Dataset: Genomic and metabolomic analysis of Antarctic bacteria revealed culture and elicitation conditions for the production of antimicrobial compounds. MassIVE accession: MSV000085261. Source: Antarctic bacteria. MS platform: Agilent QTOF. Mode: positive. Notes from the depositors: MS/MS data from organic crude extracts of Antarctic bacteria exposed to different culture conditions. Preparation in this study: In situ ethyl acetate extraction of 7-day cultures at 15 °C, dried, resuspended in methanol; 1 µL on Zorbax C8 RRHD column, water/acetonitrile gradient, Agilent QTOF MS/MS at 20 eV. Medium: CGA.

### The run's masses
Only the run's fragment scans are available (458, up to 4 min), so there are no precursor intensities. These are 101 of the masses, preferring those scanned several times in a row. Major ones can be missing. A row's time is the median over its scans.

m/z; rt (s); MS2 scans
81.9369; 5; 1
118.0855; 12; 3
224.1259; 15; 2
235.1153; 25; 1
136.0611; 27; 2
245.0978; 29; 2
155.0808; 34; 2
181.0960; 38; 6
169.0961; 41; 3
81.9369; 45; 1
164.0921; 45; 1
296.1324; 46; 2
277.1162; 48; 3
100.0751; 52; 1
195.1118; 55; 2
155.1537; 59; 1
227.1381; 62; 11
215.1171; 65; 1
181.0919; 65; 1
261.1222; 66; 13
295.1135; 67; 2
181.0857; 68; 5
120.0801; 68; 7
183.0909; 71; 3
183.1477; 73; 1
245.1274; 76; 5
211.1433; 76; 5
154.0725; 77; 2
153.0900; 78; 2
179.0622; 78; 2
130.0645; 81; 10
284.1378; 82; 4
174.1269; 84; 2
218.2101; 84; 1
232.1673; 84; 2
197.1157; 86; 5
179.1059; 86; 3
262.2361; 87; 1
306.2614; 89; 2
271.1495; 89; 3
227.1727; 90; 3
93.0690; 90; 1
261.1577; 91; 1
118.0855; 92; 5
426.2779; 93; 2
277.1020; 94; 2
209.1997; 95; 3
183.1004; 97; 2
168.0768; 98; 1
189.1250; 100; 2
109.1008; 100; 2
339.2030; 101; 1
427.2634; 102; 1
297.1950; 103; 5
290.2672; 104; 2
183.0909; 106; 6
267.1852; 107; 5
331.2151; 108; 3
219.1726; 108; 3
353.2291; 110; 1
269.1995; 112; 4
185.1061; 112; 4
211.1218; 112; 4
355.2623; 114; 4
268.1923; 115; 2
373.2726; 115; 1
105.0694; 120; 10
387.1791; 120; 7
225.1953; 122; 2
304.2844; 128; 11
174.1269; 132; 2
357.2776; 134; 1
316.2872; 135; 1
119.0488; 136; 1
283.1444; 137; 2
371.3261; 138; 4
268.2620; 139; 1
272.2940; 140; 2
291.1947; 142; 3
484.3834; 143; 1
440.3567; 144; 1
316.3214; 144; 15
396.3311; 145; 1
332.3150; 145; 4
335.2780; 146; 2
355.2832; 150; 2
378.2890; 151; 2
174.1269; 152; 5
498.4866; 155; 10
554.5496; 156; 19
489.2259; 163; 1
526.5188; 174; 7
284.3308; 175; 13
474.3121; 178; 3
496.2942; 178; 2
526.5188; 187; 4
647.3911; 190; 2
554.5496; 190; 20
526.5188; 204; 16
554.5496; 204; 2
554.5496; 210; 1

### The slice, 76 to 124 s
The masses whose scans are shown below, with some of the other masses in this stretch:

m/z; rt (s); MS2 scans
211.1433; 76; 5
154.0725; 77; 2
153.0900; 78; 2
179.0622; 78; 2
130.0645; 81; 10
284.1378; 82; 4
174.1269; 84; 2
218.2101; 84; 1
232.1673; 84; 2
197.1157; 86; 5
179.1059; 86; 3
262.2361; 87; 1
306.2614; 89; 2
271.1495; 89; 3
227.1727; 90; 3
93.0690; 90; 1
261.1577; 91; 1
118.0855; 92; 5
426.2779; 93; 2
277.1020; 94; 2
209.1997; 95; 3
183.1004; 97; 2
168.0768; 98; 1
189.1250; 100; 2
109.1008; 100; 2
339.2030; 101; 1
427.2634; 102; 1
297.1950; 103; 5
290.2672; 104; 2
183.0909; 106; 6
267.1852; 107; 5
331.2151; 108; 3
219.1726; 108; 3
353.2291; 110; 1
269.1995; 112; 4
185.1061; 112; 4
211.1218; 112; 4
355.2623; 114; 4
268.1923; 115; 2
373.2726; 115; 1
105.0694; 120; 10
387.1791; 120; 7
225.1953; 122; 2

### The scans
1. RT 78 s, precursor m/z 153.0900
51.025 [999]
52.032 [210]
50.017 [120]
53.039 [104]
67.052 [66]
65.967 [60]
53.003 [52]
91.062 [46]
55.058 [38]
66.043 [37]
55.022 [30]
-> Composition C9H13O2+; not identified further. A better scan would help confirm this. Some main peaks are unassigned, so the spectrum may be mixed.

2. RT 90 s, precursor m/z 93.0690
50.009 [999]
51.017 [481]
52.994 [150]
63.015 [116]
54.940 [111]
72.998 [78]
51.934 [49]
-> Tentative composition C7H9+. A better scan would help confirm this. Some main peaks are unassigned, so the spectrum may be mixed.

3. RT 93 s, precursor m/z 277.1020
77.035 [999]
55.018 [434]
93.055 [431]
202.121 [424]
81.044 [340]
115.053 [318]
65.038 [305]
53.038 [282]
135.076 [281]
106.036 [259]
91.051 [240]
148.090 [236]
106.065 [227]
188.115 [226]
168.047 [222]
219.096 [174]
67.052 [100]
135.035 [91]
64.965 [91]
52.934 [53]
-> Small ions: 106.065 C7H8N+, 55.018 C3H3O+. Ranked ion formulas (unconfirmed): C10H17N2O7+ 0.43.

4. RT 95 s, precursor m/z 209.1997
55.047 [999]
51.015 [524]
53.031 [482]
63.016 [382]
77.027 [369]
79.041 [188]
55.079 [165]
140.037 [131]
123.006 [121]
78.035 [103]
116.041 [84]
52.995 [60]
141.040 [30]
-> Tentative composition C13H25N2+. A better scan would help confirm this. Some main peaks are unassigned, so the spectrum may be mixed.

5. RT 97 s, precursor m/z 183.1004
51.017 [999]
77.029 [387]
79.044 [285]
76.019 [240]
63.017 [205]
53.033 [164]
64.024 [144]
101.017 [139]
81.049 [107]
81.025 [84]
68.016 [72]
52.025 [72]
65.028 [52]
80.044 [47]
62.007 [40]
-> Composition C10H15O3+; not identified further. A better scan would help confirm this. Some main peaks are unassigned, so the spectrum may be mixed.

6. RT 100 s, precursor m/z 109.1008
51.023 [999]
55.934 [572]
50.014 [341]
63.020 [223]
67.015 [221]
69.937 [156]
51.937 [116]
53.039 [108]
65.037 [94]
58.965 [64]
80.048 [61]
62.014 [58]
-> Precursor loses C4H8 to 53.039. Small ions: 53.039 C4H5+, 51.023 C4H3+.

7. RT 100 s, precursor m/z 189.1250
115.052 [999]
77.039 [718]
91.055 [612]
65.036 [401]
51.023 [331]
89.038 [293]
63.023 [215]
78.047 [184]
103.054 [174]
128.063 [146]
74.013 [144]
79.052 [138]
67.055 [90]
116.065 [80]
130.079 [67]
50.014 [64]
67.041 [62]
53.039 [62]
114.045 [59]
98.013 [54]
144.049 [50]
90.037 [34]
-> Small ions: 67.055 C5H7+, 53.039 C4H5+, 51.023 C4H3+.

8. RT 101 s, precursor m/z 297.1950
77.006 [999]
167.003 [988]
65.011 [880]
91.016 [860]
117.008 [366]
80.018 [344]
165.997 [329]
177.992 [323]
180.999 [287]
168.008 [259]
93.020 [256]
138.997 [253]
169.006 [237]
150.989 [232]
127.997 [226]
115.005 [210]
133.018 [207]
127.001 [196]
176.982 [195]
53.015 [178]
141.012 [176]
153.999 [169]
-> Composition C19H25N2O+; not identified further. A better scan would help confirm this. Some main peaks are unassigned, so the spectrum may be mixed.

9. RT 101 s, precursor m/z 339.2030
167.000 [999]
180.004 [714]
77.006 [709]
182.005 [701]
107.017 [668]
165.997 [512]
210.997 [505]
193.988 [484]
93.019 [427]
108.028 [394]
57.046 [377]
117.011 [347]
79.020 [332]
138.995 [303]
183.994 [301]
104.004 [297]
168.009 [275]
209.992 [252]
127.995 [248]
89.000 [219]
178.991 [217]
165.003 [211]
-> Tentative composition C21H27N2O2+. A better scan would help confirm this. Some main peaks are unassigned, so the spectrum may be mixed.

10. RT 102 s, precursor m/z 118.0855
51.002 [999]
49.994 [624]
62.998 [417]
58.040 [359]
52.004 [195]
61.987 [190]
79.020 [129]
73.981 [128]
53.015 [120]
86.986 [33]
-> Tentative composition C5H12NO2+. A better scan would help confirm this. Some main peaks are unassigned, so the spectrum may be mixed.

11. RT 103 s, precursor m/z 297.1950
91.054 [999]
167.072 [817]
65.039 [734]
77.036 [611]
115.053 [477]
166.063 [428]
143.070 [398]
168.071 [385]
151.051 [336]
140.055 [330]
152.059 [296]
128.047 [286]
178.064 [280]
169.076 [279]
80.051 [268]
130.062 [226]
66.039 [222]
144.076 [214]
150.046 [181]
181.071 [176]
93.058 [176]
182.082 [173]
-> Composition C19H25N2O+; not identified further. A better scan would help confirm this. Some main peaks are unassigned, so the spectrum may be mixed.

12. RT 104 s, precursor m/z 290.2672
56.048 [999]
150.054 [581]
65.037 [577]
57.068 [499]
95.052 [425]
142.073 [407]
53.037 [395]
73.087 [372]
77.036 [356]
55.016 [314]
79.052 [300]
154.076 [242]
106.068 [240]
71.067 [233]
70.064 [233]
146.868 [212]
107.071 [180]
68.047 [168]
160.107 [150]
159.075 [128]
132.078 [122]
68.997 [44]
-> Ion C16H36NO3+, likely [M+H]+ of C16H35NO3; structure open. A better scan would help confirm this. Estimated probability 0.82.
Possible structures for C16H35NO3 [M+H]+ (probability):
2-[decyl-[2-(2-hydroxyethoxy)ethyl]amino]ethanol, CCCCCCCCCCN(CCO)CCOCCO 39%
2-[2-decoxyethyl(2-hydroxyethyl)amino]ethanol, CCCCCCCCCCOCCN(CCO)CCO 27%
something else 34%
Fragment ions:
107.071 C4H11O3+
79.052 C6H7+
70.064 C4H8N+
65.037 C5H5+
57.068 C4H9+
56.048 C3H6N+
55.016 C3H3O+

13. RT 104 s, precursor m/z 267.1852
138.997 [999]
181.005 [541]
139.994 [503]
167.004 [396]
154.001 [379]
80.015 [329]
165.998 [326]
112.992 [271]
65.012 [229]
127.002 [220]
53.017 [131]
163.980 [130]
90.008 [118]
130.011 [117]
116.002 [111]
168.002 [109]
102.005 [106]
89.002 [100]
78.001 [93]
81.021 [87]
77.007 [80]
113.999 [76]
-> Tentative composition C18H23N2+. A better scan would help confirm this. Some main peaks are unassigned, so the spectrum may be mixed.

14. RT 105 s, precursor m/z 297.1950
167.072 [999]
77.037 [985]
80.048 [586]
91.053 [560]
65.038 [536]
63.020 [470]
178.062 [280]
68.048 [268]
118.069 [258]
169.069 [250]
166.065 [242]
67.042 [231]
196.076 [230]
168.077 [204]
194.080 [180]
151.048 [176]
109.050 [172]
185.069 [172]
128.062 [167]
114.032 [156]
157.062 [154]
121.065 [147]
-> Tentative composition C19H25N2O+. Estimated probability 0.60.
Possible structures for C19H24N2O [M+H]+ (probability):
(2-Methoxy-benzyl)-(2-phenyl-piperidin-3-yl)-amine, COc1ccccc1CNC1CCCNC1c1ccccc1 15%
something else 85%
Fragment ions:
196.076 C13H10NO+
185.069 C11H9N2O+
166.065 C12H8N+
121.065 C8H9O+
91.053 C7H7+
80.048 C5H6N+
77.037 C6H5+
68.048 C4H6N+
65.038 C5H5+

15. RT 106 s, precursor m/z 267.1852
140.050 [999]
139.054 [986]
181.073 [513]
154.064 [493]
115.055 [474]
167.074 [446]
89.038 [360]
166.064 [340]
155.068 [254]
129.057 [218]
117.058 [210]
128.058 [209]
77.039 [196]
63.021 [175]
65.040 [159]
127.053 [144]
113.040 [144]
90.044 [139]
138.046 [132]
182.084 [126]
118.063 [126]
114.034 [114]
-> Reads as calcium adduct ion (CaC14H29NO+). Estimated probability 0.55.

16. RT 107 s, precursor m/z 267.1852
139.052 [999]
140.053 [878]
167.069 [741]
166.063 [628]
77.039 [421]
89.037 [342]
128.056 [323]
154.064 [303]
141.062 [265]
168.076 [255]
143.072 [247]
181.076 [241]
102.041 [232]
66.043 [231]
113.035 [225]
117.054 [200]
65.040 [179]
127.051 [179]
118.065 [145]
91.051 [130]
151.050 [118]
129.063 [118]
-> Reads as calcium adduct ion (CaC14H29NO+). Estimated probability 0.55.

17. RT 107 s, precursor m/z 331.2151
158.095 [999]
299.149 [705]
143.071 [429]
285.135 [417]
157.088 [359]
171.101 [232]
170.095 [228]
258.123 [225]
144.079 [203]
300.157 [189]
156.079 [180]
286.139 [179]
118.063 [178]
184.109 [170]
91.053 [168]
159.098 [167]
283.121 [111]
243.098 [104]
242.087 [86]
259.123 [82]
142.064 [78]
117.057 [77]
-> [M]+ of C23H27N2; best candidate, uncertain: CN1C(=CC2=[N+](C)c3ccccc3C2(C)C)C(C)(C)c2ccccc21. Some main peaks are unassigned, so the spectrum may be mixed.

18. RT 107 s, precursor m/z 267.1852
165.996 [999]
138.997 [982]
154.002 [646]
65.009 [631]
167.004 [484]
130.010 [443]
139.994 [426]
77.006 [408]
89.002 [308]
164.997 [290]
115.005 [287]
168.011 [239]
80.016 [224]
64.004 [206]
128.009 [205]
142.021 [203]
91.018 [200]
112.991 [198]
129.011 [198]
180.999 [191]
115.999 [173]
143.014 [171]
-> Tentative composition C18H23N2+. A better scan would help confirm this. Some main peaks are unassigned, so the spectrum may be mixed.

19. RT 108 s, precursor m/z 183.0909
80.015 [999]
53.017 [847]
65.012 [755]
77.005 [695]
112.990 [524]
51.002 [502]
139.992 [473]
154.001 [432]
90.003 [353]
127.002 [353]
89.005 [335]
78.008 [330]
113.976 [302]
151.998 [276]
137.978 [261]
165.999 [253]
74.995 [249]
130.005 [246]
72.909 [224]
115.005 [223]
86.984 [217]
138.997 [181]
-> Composition C12H11N2+; not identified further. A better scan would help confirm this. Some main peaks are unassigned, so the spectrum may be mixed.

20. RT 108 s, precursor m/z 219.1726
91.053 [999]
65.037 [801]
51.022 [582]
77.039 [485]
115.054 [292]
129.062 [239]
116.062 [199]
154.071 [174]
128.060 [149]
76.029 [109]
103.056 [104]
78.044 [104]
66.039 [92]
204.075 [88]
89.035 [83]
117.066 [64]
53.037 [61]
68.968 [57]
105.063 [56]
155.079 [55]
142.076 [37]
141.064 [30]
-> Ion C15H23O+, likely [M+H]+ of C15H22O; structure open. Estimated probability 0.83.
Fragment ions:
115.054 C9H7+
91.053 C7H7+
77.039 C6H5+
65.037 C5H5+
51.022 C4H3+

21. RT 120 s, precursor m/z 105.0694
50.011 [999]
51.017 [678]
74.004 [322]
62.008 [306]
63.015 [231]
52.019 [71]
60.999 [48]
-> Composition C8H9+; not identified further. Some main peaks are unassigned, so the spectrum may be mixed.

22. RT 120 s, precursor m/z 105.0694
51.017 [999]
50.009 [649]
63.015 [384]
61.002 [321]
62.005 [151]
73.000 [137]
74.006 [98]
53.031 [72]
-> Composition C8H9+; not identified further. Some main peaks are unassigned, so the spectrum may be mixed.

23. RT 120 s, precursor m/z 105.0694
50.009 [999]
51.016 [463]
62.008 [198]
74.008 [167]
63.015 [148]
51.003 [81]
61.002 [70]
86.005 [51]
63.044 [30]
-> Composition C8H9+; not identified further. Some main peaks are unassigned, so the spectrum may be mixed.

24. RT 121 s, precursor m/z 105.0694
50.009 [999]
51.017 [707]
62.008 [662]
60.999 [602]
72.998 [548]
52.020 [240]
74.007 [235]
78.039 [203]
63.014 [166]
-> Composition C8H9+; not identified further. Some main peaks are unassigned, so the spectrum may be mixed.

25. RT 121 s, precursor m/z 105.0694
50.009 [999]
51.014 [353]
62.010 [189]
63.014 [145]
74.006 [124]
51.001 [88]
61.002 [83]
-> Composition C8H9+; not identified further. Some main peaks are unassigned, so the spectrum may be mixed.

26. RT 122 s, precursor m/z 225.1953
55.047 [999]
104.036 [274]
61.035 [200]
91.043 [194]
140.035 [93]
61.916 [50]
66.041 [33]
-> Composition C13H25N2O+; not identified further. A better scan would help confirm this. Some main peaks are unassigned, so the spectrum may be mixed.

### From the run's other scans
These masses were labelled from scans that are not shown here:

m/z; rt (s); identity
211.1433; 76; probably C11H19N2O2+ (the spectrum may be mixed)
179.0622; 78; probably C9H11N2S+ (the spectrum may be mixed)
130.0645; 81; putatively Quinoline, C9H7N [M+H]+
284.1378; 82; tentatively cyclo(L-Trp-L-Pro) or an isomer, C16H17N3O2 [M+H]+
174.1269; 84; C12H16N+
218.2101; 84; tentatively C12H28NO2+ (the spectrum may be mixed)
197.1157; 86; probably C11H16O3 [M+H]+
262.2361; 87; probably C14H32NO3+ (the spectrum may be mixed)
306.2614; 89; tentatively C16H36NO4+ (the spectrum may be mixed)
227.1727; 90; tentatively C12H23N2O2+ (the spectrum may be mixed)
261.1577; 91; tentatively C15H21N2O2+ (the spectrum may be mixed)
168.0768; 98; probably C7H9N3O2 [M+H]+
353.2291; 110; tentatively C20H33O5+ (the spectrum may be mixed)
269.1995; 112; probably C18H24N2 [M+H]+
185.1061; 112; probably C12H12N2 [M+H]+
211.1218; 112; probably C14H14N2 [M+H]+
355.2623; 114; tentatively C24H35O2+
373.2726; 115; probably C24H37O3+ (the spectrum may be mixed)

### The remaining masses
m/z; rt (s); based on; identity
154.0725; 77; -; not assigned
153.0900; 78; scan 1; probably C9H13O2+ (the spectrum may be mixed)
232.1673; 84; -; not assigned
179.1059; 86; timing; probably [M+H-H2O]+ of the molecule that gives 197.1157 (C11H16O3)
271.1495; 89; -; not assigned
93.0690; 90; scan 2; tentatively C7H9+ (the spectrum may be mixed)
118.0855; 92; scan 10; tentatively C5H12NO2+ (the spectrum may be mixed)
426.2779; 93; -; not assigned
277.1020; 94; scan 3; not assigned
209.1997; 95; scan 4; tentatively C13H25N2+ (the spectrum may be mixed)
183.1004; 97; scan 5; probably C10H15O3+ (the spectrum may be mixed)
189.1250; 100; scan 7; not assigned
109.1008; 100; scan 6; not assigned
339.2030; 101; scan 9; tentatively C21H27N2O2+ (the spectrum may be mixed)
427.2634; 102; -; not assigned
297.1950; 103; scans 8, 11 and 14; probably C19H25N2O+ (the spectrum may be mixed)
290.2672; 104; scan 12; probably C16H35NO3 [M+H]+
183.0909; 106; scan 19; probably C12H11N2+ (the spectrum may be mixed)
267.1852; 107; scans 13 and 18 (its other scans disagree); tentatively C18H23N2+ (the spectrum may be mixed)
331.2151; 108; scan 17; tentatively CN1C(=CC2=[N+](C)c3ccccc3C2(C)C)C(C)(C)c2ccccc21, C23H27N2 [M]+ (the spectrum may be mixed), usually a lab contaminant
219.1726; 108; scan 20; probably C15H22O [M+H]+
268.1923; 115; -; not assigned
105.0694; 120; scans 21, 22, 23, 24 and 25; probably C8H9+ (the spectrum may be mixed)
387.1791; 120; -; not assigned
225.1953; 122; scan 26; probably C13H25N2O+ (the spectrum may be mixed)

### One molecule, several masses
- At 86 s, 2 masses probably come from one molecule, C11H16O3: 197.1157 [M+H]+ and 179.1059 [M+H-H2O]+.